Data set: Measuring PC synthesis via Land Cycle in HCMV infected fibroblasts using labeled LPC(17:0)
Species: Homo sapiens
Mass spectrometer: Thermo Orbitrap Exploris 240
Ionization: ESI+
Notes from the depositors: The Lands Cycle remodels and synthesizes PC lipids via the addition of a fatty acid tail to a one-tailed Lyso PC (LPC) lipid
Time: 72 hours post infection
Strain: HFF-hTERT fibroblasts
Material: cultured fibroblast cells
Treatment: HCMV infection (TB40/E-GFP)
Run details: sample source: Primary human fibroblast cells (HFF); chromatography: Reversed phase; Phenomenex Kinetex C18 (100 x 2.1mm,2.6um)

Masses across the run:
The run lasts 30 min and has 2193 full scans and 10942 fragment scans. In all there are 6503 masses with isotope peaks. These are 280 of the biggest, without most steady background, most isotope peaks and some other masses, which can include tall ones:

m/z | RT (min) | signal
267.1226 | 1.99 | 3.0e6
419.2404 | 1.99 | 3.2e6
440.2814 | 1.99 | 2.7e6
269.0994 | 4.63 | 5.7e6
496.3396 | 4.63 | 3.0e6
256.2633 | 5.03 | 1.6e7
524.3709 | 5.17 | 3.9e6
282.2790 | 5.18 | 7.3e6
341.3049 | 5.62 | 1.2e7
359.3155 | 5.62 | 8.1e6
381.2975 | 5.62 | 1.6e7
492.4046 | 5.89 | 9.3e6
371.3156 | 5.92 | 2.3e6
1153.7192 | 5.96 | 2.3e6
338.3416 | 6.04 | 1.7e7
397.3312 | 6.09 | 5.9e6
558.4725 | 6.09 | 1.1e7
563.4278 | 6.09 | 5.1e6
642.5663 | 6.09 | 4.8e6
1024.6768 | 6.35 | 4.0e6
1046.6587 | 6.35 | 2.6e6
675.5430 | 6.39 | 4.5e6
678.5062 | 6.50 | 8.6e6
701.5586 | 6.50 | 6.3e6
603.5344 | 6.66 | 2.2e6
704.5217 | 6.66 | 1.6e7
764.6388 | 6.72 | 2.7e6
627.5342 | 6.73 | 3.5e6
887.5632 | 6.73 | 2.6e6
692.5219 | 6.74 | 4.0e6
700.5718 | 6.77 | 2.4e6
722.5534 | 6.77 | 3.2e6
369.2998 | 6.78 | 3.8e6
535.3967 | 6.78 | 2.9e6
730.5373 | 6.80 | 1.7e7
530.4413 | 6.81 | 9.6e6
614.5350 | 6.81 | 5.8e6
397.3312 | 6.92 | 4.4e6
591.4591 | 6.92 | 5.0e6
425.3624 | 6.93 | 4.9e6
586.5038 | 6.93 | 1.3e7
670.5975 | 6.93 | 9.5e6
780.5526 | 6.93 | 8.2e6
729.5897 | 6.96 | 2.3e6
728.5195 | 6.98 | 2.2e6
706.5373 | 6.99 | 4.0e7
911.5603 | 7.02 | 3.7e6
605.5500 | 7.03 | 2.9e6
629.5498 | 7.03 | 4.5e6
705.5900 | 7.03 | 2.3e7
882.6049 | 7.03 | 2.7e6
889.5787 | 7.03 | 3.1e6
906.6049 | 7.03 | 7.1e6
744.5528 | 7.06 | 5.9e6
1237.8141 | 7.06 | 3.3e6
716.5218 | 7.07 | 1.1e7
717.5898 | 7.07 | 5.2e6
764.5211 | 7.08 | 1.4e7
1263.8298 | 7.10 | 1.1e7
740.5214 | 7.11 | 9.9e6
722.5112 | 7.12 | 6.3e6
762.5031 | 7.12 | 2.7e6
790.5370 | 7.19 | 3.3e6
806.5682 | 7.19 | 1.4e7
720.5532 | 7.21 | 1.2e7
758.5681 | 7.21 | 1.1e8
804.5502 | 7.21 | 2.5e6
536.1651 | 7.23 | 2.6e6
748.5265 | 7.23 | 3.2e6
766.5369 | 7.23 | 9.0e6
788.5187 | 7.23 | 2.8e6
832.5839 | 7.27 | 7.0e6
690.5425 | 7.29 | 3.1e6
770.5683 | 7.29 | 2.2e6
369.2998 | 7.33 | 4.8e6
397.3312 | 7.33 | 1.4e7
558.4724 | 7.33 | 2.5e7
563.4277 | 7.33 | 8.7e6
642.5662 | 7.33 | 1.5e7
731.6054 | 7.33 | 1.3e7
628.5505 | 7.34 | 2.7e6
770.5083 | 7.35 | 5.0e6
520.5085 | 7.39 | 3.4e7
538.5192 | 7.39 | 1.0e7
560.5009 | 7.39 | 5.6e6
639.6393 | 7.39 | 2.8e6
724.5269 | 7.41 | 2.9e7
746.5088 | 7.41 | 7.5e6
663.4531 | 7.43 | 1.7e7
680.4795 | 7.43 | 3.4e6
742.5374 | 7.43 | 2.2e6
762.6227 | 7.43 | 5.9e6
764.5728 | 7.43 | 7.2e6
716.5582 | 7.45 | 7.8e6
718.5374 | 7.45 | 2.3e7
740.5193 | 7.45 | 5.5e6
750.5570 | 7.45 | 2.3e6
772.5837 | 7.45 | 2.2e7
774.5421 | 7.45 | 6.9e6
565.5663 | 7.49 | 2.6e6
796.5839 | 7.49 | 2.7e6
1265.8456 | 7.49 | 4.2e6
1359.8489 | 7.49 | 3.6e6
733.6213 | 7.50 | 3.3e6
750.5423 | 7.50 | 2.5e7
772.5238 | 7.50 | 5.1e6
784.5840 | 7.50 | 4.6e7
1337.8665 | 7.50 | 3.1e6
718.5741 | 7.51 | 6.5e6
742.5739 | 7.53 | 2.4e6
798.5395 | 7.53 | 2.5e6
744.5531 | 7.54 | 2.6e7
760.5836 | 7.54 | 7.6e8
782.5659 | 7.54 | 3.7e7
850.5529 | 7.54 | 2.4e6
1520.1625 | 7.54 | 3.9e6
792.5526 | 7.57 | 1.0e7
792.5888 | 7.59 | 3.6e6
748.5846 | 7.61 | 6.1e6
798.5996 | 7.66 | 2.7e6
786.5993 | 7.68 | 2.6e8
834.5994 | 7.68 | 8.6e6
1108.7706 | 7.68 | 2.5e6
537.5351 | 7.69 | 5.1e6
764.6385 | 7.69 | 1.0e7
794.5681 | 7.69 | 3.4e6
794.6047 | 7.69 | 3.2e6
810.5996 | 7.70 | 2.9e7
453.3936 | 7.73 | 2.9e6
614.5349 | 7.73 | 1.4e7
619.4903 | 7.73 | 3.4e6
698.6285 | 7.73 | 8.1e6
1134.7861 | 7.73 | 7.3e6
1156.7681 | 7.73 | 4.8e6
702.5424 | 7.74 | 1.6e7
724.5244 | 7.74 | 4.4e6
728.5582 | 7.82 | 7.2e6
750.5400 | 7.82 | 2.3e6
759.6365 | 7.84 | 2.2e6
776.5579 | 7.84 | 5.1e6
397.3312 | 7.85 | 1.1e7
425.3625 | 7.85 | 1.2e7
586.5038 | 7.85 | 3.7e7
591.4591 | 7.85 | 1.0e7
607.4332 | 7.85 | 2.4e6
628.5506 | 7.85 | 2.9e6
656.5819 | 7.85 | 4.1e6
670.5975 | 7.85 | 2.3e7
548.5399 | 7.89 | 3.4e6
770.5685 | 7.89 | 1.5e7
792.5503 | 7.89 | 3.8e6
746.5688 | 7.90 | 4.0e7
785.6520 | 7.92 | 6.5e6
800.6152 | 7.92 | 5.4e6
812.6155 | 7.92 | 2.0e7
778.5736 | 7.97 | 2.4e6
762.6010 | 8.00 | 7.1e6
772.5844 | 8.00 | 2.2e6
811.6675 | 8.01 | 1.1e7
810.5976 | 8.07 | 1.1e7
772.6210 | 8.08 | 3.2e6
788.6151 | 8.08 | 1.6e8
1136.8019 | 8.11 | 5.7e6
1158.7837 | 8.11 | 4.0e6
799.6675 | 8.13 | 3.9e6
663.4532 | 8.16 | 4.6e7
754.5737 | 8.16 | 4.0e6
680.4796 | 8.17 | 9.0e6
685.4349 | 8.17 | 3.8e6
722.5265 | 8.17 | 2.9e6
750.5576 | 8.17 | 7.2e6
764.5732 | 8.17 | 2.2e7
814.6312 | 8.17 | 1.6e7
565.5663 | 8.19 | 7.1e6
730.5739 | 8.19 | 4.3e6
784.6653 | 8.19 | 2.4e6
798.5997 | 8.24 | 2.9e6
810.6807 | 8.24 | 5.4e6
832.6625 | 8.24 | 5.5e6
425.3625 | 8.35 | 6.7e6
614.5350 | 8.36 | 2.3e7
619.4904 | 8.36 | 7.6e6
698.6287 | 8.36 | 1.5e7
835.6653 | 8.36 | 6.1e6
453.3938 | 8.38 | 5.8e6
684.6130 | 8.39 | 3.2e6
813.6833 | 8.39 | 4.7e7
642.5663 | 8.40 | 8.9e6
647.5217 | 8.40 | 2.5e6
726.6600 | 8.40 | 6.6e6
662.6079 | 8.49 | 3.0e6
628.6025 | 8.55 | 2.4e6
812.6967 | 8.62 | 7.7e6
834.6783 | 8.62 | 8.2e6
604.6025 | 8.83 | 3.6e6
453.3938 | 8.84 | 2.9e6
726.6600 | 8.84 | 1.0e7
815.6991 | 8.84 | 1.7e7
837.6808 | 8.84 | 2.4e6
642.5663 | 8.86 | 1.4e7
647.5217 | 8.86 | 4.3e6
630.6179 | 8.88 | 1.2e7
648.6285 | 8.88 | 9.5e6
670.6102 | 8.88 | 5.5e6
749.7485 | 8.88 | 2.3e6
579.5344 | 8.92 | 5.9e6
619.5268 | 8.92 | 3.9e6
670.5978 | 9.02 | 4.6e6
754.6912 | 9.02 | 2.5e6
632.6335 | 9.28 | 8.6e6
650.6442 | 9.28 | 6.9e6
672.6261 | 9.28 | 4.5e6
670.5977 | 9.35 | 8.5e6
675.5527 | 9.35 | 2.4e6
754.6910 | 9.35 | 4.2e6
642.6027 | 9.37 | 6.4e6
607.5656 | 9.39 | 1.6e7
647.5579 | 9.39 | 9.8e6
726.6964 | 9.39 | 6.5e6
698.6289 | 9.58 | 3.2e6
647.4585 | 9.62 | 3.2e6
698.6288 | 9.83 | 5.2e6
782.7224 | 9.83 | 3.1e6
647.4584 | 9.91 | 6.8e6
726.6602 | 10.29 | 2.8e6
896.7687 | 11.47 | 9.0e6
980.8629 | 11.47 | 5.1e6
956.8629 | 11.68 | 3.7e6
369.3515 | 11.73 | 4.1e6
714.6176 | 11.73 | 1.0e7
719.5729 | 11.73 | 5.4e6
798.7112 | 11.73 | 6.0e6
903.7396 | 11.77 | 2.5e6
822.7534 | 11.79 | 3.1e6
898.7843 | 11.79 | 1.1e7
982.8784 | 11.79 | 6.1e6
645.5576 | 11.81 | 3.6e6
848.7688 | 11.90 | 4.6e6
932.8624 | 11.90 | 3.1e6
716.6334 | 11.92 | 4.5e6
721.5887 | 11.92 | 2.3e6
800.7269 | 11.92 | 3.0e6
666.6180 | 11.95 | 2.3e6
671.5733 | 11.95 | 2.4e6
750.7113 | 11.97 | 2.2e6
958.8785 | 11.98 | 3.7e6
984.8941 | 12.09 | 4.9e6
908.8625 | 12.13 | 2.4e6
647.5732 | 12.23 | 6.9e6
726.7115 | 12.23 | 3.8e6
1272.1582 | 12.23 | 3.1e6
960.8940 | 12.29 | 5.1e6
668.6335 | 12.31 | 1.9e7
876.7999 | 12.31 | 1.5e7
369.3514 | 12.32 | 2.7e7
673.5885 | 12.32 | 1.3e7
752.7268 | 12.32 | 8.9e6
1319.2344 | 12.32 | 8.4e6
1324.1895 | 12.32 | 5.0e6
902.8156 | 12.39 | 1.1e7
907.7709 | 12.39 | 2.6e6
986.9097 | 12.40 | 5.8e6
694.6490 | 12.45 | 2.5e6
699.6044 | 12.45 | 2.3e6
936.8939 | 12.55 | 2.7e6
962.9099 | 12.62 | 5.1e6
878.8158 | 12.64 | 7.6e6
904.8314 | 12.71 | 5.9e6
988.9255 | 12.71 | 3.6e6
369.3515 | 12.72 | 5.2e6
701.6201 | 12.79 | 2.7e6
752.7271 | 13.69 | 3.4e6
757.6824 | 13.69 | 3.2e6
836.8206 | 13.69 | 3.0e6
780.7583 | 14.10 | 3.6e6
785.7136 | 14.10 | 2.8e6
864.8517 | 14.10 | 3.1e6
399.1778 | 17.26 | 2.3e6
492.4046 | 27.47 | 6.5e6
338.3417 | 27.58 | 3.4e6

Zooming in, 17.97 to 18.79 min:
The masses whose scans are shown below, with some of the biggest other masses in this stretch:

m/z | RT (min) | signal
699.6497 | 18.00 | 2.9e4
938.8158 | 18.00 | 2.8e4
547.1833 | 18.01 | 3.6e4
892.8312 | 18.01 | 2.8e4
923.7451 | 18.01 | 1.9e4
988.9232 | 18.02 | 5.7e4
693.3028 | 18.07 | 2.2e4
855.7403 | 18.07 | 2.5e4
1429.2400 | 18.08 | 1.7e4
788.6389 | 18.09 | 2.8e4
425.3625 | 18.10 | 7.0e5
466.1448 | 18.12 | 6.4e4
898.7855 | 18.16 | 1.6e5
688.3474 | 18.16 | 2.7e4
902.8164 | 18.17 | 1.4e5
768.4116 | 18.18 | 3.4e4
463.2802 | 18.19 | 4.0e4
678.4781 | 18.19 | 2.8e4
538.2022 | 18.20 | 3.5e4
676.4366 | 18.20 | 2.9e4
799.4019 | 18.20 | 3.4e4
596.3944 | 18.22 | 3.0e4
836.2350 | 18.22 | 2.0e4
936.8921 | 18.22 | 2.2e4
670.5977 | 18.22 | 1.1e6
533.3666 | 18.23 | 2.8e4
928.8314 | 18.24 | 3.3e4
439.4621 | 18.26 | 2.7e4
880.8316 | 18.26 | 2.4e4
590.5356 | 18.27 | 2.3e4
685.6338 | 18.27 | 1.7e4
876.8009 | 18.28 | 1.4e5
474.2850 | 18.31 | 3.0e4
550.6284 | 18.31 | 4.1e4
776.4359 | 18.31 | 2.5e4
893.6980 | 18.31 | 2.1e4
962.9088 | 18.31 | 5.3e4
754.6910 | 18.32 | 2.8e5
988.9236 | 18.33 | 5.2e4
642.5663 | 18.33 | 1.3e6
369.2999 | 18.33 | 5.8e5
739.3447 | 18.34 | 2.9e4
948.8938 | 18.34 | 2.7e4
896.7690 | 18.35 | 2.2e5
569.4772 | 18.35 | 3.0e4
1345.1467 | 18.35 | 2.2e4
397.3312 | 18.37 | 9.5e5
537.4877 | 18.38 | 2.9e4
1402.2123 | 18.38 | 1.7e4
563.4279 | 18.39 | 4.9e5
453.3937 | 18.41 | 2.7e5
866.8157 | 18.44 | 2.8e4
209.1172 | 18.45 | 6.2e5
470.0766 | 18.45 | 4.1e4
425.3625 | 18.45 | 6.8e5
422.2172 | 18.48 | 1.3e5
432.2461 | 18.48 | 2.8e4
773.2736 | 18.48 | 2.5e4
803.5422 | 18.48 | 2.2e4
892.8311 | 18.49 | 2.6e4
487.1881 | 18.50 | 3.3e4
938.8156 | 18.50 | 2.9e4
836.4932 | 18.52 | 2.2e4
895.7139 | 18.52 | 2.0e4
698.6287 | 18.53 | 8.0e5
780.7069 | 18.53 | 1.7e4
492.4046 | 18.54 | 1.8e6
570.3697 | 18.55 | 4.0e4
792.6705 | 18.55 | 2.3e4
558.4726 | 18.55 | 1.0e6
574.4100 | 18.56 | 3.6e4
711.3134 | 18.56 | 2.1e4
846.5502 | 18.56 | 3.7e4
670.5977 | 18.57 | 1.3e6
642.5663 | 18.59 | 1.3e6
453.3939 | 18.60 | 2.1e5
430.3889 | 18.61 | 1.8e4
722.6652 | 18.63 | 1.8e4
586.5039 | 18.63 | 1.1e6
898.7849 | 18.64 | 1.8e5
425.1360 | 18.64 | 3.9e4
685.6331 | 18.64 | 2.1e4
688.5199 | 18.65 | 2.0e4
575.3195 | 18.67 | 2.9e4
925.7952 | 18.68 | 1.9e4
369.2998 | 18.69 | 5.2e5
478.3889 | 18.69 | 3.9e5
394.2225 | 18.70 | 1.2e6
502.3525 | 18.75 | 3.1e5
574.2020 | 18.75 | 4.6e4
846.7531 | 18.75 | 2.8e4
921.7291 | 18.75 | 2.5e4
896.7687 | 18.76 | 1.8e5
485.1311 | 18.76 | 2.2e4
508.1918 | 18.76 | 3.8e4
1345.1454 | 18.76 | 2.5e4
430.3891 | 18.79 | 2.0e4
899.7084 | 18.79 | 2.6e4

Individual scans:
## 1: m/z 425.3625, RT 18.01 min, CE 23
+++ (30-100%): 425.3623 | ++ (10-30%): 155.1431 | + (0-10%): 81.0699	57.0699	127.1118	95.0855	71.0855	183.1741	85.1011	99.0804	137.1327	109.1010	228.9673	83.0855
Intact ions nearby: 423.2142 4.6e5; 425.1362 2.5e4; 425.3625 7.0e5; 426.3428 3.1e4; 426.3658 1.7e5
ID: Ion formula C26H49O4+; adduct and structure open. May be an in-source fragment.
Fragment ions:
  m/z 57.0699 C4H9+
  m/z 71.0855 C5H11+
  m/z 81.0699 C6H9+
  m/z 83.0855 C6H11+
  m/z 85.1011 C6H13+
  m/z 95.0855 C7H11+
  m/z 99.0804 C6H11O+
  m/z 109.1010 C8H13+
  m/z 127.1118 C8H15O+
  m/z 137.1327 C10H17+
  m/z 155.1431 C10H19O+
  m/z 183.1741 C12H23O+
  m/z 425.3623 precursor

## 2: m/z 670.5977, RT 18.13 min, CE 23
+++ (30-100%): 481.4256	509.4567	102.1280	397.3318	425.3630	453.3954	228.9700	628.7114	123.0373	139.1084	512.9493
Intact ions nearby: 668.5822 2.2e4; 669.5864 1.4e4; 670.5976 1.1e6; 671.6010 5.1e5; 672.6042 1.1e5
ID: Ion formula C40H80NO6+; adduct and structure open.
Fragment ions:
  m/z 397.3318 C24H45O4+
  m/z 425.3630 C26H49O4+
  m/z 481.4256 C30H57O4+ (C10H23NO2 lost)
  m/z 509.4567 C32H61O4+ (C8H19NO2 lost)

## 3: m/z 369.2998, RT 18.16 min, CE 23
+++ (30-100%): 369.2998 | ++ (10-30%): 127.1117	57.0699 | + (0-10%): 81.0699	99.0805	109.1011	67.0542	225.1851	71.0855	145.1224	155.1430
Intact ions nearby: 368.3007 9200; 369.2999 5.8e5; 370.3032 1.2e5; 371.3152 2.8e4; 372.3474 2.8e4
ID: Ion formula C22H41O4+; adduct and structure open. May be an in-source fragment.
Fragment ions:
  m/z 57.0699 C4H9+
  m/z 67.0542 C5H7+
  m/z 71.0855 C5H11+
  m/z 81.0699 C6H9+
  m/z 99.0805 C6H11O+
  m/z 109.1011 C8H13+
  m/z 127.1117 C8H15O+
  m/z 225.1851 C14H25O2+ (C8H16O2 lost)
  m/z 369.2998 precursor

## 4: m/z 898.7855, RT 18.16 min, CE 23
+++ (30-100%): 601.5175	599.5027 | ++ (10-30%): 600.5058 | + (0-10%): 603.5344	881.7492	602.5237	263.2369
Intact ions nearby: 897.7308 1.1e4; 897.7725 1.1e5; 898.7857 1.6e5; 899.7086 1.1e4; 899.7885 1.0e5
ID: Lipid: TG 54:5 (C57H100O6, [M+NH4]+). Only the total of carbons and double bonds is known.
Fragment ions:
  m/z 599.5027 C39H67O4+
  m/z 601.5175 C39H69O4+
  m/z 603.5344 C39H71O4+

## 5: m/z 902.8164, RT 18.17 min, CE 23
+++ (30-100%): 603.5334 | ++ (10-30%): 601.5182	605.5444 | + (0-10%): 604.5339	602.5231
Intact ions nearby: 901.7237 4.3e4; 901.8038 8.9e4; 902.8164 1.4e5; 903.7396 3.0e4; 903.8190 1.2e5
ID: Lipid: TG 54:3 (C57H104O6, [M+NH4]+).
Fragment ions:
  m/z 601.5182 C39H69O4+
  m/z 603.5334 C39H71O4+

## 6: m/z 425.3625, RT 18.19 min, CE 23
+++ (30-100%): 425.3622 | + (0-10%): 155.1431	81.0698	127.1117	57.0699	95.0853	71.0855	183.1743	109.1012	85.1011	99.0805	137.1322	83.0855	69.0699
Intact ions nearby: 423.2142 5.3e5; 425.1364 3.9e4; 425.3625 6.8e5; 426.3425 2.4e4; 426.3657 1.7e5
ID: Ion formula C26H49O4+; adduct and structure open. May be an in-source fragment.
Fragment ions:
  m/z 57.0699 C4H9+
  m/z 69.0699 C5H9+
  m/z 71.0855 C5H11+
  m/z 81.0698 C6H9+
  m/z 83.0855 C6H11+
  m/z 85.1011 C6H13+
  m/z 95.0853 C7H11+
  m/z 99.0805 C6H11O+
  m/z 109.1012 C8H13+
  m/z 127.1117 C8H15O+
  m/z 137.1322 C10H17+
  m/z 155.1431 C10H19O+
  m/z 183.1743 C12H23O+
  m/z 425.3622 precursor

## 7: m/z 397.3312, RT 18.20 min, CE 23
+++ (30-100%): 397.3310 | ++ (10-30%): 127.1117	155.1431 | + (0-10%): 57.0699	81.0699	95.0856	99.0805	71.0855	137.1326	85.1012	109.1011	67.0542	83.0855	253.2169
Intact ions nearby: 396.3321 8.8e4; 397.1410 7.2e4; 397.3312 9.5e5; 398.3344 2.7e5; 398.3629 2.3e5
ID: Ion formula C24H45O4+; adduct and structure open. Likely class: Fatty Acyls.
Fragment ions:
  m/z 57.0699 C4H9+
  m/z 67.0542 C5H7+
  m/z 71.0855 C5H11+
  m/z 81.0699 C6H9+
  m/z 83.0855 C6H11+
  m/z 85.1012 C6H13+
  m/z 95.0856 C7H11+
  m/z 99.0805 C6H11O+
  m/z 109.1011 C8H13+
  m/z 127.1117 C8H15O+
  m/z 137.1326 C10H17+
  m/z 155.1431 C10H19O+
  m/z 253.2169 C16H29O2+ (C8H16O2 lost)
  m/z 397.3310 precursor

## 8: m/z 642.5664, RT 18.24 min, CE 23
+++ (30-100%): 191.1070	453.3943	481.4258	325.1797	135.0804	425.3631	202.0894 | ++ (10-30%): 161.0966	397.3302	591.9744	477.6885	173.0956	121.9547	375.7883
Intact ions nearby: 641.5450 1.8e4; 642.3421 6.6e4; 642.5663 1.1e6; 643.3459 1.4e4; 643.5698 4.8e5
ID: Ion formula probably C38H76NO6+.
Fragment ions:
  m/z 135.0804 C9H11O+
  m/z 161.0966 C11H13O+
  m/z 173.0956 C12H13O+
  m/z 191.1070 C12H15O2+
  m/z 397.3302 C24H45O4+
  m/z 425.3631 C26H49O4+
  m/z 453.3943 C28H53O4+ (C10H23NO2 lost)
  m/z 481.4258 C30H57O4+ (C8H19NO2 lost)

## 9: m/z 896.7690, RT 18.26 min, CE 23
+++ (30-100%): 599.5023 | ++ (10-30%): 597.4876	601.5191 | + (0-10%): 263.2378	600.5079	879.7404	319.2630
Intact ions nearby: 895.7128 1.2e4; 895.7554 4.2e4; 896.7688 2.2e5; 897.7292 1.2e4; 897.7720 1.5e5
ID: triacylglycerol; TG 54:6; C57H98O6; [M+NH4]+. Only the total of carbons and double bonds is known.
Fragment ions:
  m/z 597.4876 C39H65O4+
  m/z 599.5023 C39H67O4+
  m/z 601.5191 C39H69O4+

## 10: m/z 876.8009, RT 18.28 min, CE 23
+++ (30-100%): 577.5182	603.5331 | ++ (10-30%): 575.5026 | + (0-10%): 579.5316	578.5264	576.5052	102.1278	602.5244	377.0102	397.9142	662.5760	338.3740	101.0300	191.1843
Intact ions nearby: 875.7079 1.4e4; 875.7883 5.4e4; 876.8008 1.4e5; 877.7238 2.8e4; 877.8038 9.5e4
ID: Lipid: TG 52:2 (C55H102O6, [M+NH4]+).
Fragment ions:
  m/z 102.1278 C6H16N+
  m/z 575.5026 C37H67O4+
  m/z 577.5182 C37H69O4+
  m/z 603.5331 C39H71O4+

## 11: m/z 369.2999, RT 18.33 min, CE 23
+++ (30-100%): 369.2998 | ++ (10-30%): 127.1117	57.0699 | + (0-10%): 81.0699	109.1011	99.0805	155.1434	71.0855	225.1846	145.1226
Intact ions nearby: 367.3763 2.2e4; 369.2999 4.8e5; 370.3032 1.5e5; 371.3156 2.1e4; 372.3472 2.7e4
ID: Ion formula C22H41O4+; adduct and structure open. Likely class: Fatty Acyls.
Fragment ions:
  m/z 57.0699 C4H9+
  m/z 71.0855 C5H11+
  m/z 81.0699 C6H9+
  m/z 99.0805 C6H11O+
  m/z 109.1011 C8H13+
  m/z 127.1117 C8H15O+
  m/z 155.1434 C10H19O+
  m/z 225.1846 C14H25O2+ (C8H16O2 lost)
  m/z 369.2998 precursor

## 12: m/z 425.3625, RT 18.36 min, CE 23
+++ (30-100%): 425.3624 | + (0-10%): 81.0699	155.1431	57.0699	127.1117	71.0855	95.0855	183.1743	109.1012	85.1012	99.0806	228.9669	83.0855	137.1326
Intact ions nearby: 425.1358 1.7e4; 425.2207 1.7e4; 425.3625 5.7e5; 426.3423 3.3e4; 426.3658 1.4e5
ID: Ion formula C26H49O4+; adduct and structure open. May be an in-source fragment.
Fragment ions:
  m/z 57.0699 C4H9+
  m/z 71.0855 C5H11+
  m/z 81.0699 C6H9+
  m/z 83.0855 C6H11+
  m/z 85.1012 C6H13+
  m/z 95.0855 C7H11+
  m/z 99.0806 C6H11O+
  m/z 109.1012 C8H13+
  m/z 127.1117 C8H15O+
  m/z 137.1326 C10H17+
  m/z 155.1431 C10H19O+
  m/z 183.1743 C12H23O+
  m/z 425.3624 precursor

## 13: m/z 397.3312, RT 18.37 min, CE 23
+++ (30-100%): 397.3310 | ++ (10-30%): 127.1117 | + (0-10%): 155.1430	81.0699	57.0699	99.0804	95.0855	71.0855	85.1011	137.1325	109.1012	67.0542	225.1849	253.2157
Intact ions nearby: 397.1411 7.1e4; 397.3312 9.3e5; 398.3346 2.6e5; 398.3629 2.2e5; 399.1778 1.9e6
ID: Ion formula C24H45O4+; adduct and structure open. May be an in-source fragment.
Fragment ions:
  m/z 57.0699 C4H9+
  m/z 67.0542 C5H7+
  m/z 71.0855 C5H11+
  m/z 81.0699 C6H9+
  m/z 85.1011 C6H13+
  m/z 95.0855 C7H11+
  m/z 99.0804 C6H11O+
  m/z 109.1012 C8H13+
  m/z 127.1117 C8H15O+
  m/z 137.1325 C10H17+
  m/z 155.1430 C10H19O+
  m/z 225.1849 C14H25O2+ (C10H20O2 lost)
  m/z 253.2157 C16H29O2+ (C8H16O2 lost)
  m/z 397.3310 precursor

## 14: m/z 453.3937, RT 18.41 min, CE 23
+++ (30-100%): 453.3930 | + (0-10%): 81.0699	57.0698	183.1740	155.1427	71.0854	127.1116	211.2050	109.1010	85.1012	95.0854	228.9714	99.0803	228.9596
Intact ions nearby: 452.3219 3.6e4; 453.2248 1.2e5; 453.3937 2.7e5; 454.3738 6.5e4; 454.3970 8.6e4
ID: Ion formula C28H53O4+; adduct and structure open. May be an in-source fragment.
Fragment ions:
  m/z 57.0698 C4H9+
  m/z 71.0854 C5H11+
  m/z 81.0699 C6H9+
  m/z 85.1012 C6H13+
  m/z 95.0854 C7H11+
  m/z 99.0803 C6H11O+
  m/z 109.1010 C8H13+
  m/z 127.1116 C8H15O+
  m/z 155.1427 C10H19O+
  m/z 183.1740 C12H23O+
  m/z 211.2050 C14H27O+
  m/z 453.3930 precursor

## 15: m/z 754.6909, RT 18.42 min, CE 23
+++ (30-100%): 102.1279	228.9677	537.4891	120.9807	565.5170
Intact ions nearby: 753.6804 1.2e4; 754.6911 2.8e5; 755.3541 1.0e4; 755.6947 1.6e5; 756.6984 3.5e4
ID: Ion formula C46H92NO6+; adduct and structure open. Likely class: Glycerolipids.
Fragment ions:
  m/z 537.4891 C34H65O4+

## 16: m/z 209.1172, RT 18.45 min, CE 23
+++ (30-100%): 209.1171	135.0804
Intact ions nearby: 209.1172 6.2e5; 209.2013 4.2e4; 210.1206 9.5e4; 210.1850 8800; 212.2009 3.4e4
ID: Likely formula C12H16O3 ([M+H]+, ion C12H17O3+).
Fragment ions:
  m/z 135.0804 C9H11O+ (C3H6O2 lost)
  m/z 209.1171 precursor

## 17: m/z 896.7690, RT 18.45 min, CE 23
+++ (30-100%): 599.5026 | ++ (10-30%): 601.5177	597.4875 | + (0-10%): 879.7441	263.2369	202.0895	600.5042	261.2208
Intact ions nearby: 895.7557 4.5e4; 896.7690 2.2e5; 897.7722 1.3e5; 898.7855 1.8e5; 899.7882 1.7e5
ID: triacylglycerol; TG 54:6; C57H98O6; [M+NH4]+. Sum composition; the individual chains are not resolved.
Fragment ions:
  m/z 263.2369 C18H31O+
  m/z 597.4875 C39H65O4+
  m/z 599.5026 C39H67O4+
  m/z 601.5177 C39H69O4+
  m/z 879.7441 C57H99O6+ (NH3 lost)

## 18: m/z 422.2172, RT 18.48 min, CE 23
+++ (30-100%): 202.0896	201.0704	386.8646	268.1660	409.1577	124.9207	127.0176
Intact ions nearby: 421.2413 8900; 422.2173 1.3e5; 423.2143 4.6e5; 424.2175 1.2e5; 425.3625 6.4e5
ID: Ion formula probably C22H32NO7+. This ion alone may not settle the call. Some main peaks are unassigned, so the spectrum may be mixed.

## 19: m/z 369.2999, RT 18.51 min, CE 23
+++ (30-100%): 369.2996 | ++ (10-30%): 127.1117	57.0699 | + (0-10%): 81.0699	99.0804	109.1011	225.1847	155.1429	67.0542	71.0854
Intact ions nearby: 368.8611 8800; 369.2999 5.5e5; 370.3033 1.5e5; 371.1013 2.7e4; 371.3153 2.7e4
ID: Ion formula C22H41O4+; adduct and structure open. May be an in-source fragment.
Fragment ions:
  m/z 57.0699 C4H9+
  m/z 67.0542 C5H7+
  m/z 71.0854 C5H11+
  m/z 81.0699 C6H9+
  m/z 99.0804 C6H11O+
  m/z 109.1011 C8H13+
  m/z 127.1117 C8H15O+
  m/z 155.1429 C10H19O+
  m/z 225.1847 C14H25O2+ (C8H16O2 lost)
  m/z 369.2996 precursor

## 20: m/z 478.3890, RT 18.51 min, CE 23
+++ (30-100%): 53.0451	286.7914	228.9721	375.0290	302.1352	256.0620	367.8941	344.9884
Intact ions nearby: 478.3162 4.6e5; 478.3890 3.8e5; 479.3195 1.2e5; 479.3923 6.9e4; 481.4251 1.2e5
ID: Ion formula probably C29H52NO4+. This scan alone may not settle the call. Some main peaks are unassigned, so the spectrum may be mixed. The spectrum may be mixed.

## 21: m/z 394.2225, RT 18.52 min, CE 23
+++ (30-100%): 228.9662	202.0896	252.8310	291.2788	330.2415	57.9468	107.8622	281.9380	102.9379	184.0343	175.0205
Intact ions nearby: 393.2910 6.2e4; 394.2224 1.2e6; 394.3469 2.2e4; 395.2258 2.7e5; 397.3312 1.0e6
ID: Ion formula probably C21H32NO6+. This scan alone may not settle the call. Some main peaks are unassigned, so the spectrum may be mixed.

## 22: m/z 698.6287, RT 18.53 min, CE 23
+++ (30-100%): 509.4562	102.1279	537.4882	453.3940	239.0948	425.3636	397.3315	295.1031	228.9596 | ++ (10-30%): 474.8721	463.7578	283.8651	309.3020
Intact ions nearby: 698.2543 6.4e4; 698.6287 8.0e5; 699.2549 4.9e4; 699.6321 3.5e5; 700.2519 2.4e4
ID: Ion formula C42H84NO6+; adduct and structure open.
Fragment ions:
  m/z 397.3315 C24H45O4+
  m/z 425.3636 C26H49O4+
  m/z 453.3940 C28H53O4+
  m/z 509.4562 C32H61O4+ (C10H23NO2 lost)
  m/z 537.4882 C34H65O4+ (C8H19NO2 lost)

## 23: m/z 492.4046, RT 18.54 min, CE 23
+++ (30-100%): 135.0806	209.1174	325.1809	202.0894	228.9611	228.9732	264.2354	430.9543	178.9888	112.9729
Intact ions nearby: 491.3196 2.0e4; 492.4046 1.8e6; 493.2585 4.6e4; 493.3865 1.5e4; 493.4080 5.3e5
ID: Ion formula probably C30H54NO4+. This scan alone may not settle the call. Some main peaks are unassigned, so the spectrum may be mixed.

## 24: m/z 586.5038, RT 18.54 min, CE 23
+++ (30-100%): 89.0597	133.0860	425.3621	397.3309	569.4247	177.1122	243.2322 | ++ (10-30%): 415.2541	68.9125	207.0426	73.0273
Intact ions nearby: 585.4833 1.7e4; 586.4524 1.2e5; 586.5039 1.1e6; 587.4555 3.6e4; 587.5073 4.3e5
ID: Ion formula probably C34H68NO6+.
Fragment ions:
  m/z 243.2322 C15H31O2+
  m/z 397.3309 C24H45O4+ (C10H23NO2 lost)
  m/z 425.3621 C26H49O4+ (C8H19NO2 lost)

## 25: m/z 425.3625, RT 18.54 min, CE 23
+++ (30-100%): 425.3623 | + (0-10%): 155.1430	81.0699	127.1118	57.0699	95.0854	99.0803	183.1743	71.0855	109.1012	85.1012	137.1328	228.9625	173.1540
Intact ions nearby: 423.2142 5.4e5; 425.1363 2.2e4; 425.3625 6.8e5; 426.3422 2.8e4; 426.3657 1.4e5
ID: Ion formula C26H49O4+; adduct and structure open. May be an in-source fragment.
Fragment ions:
  m/z 57.0699 C4H9+
  m/z 71.0855 C5H11+
  m/z 81.0699 C6H9+
  m/z 85.1012 C6H13+
  m/z 95.0854 C7H11+
  m/z 99.0803 C6H11O+
  m/z 109.1012 C8H13+
  m/z 127.1118 C8H15O+
  m/z 137.1328 C10H17+
  m/z 155.1430 C10H19O+
  m/z 173.1540 C10H21O2+
  m/z 183.1743 C12H23O+
  m/z 425.3623 precursor

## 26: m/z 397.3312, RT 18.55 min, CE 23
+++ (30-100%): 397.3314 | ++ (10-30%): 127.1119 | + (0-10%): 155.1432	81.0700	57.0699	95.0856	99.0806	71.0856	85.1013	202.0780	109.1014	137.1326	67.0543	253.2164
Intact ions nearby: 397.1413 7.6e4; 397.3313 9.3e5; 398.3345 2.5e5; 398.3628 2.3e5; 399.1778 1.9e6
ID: Ion formula C24H45O4+; adduct and structure open. Likely class: Fatty Acyls. May be an in-source fragment.
Fragment ions:
  m/z 57.0699 C4H9+
  m/z 67.0543 C5H7+
  m/z 71.0856 C5H11+
  m/z 81.0700 C6H9+
  m/z 85.1013 C6H13+
  m/z 95.0856 C7H11+
  m/z 99.0806 C6H11O+
  m/z 109.1014 C8H13+
  m/z 127.1119 C8H15O+
  m/z 137.1326 C10H17+
  m/z 155.1432 C10H19O+
  m/z 253.2164 C16H29O2+ (C8H16O2 lost)
  m/z 397.3314 precursor

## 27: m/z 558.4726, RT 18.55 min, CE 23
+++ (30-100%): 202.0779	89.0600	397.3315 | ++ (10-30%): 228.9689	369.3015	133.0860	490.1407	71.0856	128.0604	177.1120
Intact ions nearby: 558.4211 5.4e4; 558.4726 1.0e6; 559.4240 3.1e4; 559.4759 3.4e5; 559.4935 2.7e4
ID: Ion formula probably C32H64NO6+.

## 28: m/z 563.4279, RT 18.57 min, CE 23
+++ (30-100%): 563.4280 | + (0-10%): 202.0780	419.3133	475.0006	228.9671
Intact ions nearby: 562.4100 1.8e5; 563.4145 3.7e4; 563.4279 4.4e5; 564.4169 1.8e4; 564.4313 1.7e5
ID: Ion formula C32H60NaO6+; adduct and structure open. This ion alone may not settle the call.

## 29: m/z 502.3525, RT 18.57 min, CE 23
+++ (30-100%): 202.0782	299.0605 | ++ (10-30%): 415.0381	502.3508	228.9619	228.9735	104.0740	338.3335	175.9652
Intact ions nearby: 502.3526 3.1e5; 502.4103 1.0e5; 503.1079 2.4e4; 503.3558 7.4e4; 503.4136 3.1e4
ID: Likely siloxane background ion.

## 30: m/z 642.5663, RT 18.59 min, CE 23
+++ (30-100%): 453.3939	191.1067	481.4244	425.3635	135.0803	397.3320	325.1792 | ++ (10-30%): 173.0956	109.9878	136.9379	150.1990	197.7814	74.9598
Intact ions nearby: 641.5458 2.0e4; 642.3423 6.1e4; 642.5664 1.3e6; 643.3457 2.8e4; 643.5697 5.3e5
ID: Ion formula C38H76NO6+; adduct and structure open. Likely class: Glycerolipids.
Fragment ions:
  m/z 135.0803 C9H11O+
  m/z 173.0956 C12H13O+
  m/z 191.1067 C12H15O2+
  m/z 397.3320 C24H45O4+
  m/z 425.3635 C26H49O4+
  m/z 453.3939 C28H53O4+ (C10H23NO2 lost)
  m/z 481.4244 C30H57O4+ (C8H19NO2 lost)

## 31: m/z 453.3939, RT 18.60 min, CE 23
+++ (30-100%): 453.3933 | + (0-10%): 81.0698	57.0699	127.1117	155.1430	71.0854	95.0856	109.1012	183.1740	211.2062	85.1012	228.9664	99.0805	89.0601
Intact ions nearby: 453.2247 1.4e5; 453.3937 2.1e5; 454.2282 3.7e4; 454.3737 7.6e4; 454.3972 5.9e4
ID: Ion formula C28H53O4+; adduct and structure open. May be an in-source fragment.
Fragment ions:
  m/z 57.0699 C4H9+
  m/z 71.0854 C5H11+
  m/z 81.0698 C6H9+
  m/z 85.1012 C6H13+
  m/z 95.0856 C7H11+
  m/z 99.0805 C6H11O+
  m/z 109.1012 C8H13+
  m/z 127.1117 C8H15O+
  m/z 155.1430 C10H19O+
  m/z 183.1740 C12H23O+
  m/z 211.2062 C14H27O+
  m/z 453.3933 precursor

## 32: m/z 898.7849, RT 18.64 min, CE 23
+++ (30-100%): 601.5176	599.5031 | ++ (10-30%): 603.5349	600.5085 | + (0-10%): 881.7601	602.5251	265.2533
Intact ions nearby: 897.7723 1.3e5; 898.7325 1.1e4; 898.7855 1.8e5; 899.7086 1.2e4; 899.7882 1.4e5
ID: Lipid: TG 54:5 (C57H100O6, [M+NH4]+).
Fragment ions:
  m/z 599.5031 C39H67O4+
  m/z 601.5176 C39H69O4+
  m/z 603.5349 C39H71O4+
  m/z 881.7601 C57H101O6+ (NH3 lost)

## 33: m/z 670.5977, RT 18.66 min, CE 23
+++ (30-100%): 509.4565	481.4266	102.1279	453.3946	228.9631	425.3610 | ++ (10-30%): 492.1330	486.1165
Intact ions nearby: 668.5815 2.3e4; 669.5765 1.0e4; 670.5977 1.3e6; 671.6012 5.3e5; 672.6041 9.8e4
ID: Ion formula C40H80NO6+; adduct and structure open.
Fragment ions:
  m/z 453.3946 C28H53O4+
  m/z 481.4266 C30H57O4+ (C10H23NO2 lost)
  m/z 509.4565 C32H61O4+ (C8H19NO2 lost)

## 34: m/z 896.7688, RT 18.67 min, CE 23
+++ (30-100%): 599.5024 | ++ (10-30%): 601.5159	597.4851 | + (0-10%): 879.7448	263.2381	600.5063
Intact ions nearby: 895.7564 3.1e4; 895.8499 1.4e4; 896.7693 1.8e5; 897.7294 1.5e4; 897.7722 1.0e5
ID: Level 3: TG 54:6 | C57H98O6 | [M+NH4]+. Sum composition; the individual chains are not resolved.
Fragment ions:
  m/z 599.5024 C39H67O4+
  m/z 879.7448 C57H99O6+ (NH3 lost)

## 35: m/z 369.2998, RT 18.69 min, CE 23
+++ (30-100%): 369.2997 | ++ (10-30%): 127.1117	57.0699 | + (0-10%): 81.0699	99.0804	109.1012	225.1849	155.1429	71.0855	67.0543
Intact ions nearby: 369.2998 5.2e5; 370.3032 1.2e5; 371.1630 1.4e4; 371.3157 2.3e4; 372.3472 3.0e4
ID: Ion formula C22H41O4+; adduct and structure open. May be an in-source fragment.
Fragment ions:
  m/z 57.0699 C4H9+
  m/z 67.0543 C5H7+
  m/z 71.0855 C5H11+
  m/z 81.0699 C6H9+
  m/z 99.0804 C6H11O+
  m/z 109.1012 C8H13+
  m/z 127.1117 C8H15O+
  m/z 155.1429 C10H19O+
  m/z 225.1849 C14H25O2+ (C8H16O2 lost)
  m/z 369.2997 precursor

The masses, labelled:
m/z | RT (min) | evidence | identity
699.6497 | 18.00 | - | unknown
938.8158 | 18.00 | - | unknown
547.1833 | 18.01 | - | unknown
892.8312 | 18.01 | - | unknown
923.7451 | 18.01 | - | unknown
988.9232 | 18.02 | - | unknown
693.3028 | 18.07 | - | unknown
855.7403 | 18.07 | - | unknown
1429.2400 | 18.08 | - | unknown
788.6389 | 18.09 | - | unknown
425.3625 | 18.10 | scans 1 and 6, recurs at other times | C26H49O4+ (perhaps background, or a peak's tail)
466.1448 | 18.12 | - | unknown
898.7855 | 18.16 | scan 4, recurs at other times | TG 54:5, C57H100O6 [M+NH4]+ (perhaps background, or a peak's tail)
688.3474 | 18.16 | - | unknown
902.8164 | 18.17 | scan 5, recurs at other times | TG 54:3, C57H104O6 [M+NH4]+ (perhaps background, or a peak's tail)
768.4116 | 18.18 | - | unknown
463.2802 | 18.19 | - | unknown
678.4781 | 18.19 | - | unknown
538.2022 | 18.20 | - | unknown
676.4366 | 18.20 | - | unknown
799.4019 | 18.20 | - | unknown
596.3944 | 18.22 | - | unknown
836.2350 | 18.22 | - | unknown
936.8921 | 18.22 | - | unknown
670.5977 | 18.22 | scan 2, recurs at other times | C40H80NO6+ (perhaps background, or a peak's tail)
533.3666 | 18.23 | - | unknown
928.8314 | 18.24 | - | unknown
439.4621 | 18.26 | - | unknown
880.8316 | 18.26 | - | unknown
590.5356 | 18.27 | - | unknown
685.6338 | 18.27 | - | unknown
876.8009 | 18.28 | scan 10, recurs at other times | TG 52:2, C55H102O6 [M+NH4]+ (perhaps background, or a peak's tail)
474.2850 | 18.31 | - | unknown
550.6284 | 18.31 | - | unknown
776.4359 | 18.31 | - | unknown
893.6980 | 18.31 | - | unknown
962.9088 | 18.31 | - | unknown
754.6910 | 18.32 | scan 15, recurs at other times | C46H92NO6+ (perhaps background, or a peak's tail)
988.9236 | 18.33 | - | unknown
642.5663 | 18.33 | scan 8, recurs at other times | tentatively C38H76NO6+ (perhaps background, or a peak's tail)
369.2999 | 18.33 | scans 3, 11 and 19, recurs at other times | C22H41O4+ (perhaps background, or a peak's tail)
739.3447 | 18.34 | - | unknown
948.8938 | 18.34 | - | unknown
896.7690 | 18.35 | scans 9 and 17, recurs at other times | TG 54:6, C57H98O6 [M+NH4]+ (perhaps background, or a peak's tail)
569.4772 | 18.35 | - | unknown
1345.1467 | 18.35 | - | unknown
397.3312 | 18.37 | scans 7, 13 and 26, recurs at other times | C24H45O4+ (perhaps background, or a peak's tail)
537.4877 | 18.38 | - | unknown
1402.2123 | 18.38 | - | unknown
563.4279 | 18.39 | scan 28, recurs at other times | probably C32H60NaO6+ (perhaps background, or a peak's tail)
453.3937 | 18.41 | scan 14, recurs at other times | C28H53O4+ (perhaps background, or a peak's tail)
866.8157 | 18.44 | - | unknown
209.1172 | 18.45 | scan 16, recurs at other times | probably C12H16O3 [M+H]+ (perhaps background, or a peak's tail)
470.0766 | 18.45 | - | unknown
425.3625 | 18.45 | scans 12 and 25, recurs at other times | C26H49O4+ (perhaps background, or a peak's tail)
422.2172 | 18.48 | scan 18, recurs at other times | tentatively C22H32NO7+ (the spectrum may be mixed) (perhaps background, or a peak's tail)
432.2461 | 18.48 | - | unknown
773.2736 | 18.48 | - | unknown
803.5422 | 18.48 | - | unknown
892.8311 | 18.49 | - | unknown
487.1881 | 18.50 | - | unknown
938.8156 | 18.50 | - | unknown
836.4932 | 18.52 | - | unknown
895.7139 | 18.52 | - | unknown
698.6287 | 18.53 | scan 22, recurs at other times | C42H84NO6+ (perhaps background, or a peak's tail)
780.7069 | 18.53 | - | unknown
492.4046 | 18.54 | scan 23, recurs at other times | tentatively C30H54NO4+ (the spectrum may be mixed) (perhaps background, or a peak's tail)
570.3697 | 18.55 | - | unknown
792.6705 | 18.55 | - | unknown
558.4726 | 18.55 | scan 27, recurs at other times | tentatively C32H64NO6+ (perhaps background, or a peak's tail)
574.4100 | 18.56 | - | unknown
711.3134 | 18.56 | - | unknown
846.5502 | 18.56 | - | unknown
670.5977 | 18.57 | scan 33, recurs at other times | C40H80NO6+ (perhaps background, or a peak's tail)
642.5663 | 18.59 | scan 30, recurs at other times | C38H76NO6+ (perhaps background, or a peak's tail)
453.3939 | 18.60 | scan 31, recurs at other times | C28H53O4+ (perhaps background, or a peak's tail)
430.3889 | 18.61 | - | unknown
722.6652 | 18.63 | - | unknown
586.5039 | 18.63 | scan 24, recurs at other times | tentatively C34H68NO6+ (perhaps background, or a peak's tail)
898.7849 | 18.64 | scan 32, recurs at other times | TG 54:5, C57H100O6 [M+NH4]+ (perhaps background, or a peak's tail)
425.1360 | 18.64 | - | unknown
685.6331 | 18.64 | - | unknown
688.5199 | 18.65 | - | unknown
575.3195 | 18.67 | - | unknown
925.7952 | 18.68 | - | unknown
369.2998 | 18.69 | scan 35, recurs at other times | C22H41O4+ (perhaps background, or a peak's tail)
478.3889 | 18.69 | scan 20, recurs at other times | tentatively C29H52NO4+ (the spectrum may be mixed) (perhaps background, or a peak's tail)
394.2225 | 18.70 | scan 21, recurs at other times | tentatively C21H32NO6+ (the spectrum may be mixed) (perhaps background, or a peak's tail)
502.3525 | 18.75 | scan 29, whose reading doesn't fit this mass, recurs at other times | unknown (perhaps background, or a peak's tail)
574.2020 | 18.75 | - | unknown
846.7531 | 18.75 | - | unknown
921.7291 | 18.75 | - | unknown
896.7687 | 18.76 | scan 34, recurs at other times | TG 54:6, C57H98O6 [M+NH4]+ (perhaps background, or a peak's tail)
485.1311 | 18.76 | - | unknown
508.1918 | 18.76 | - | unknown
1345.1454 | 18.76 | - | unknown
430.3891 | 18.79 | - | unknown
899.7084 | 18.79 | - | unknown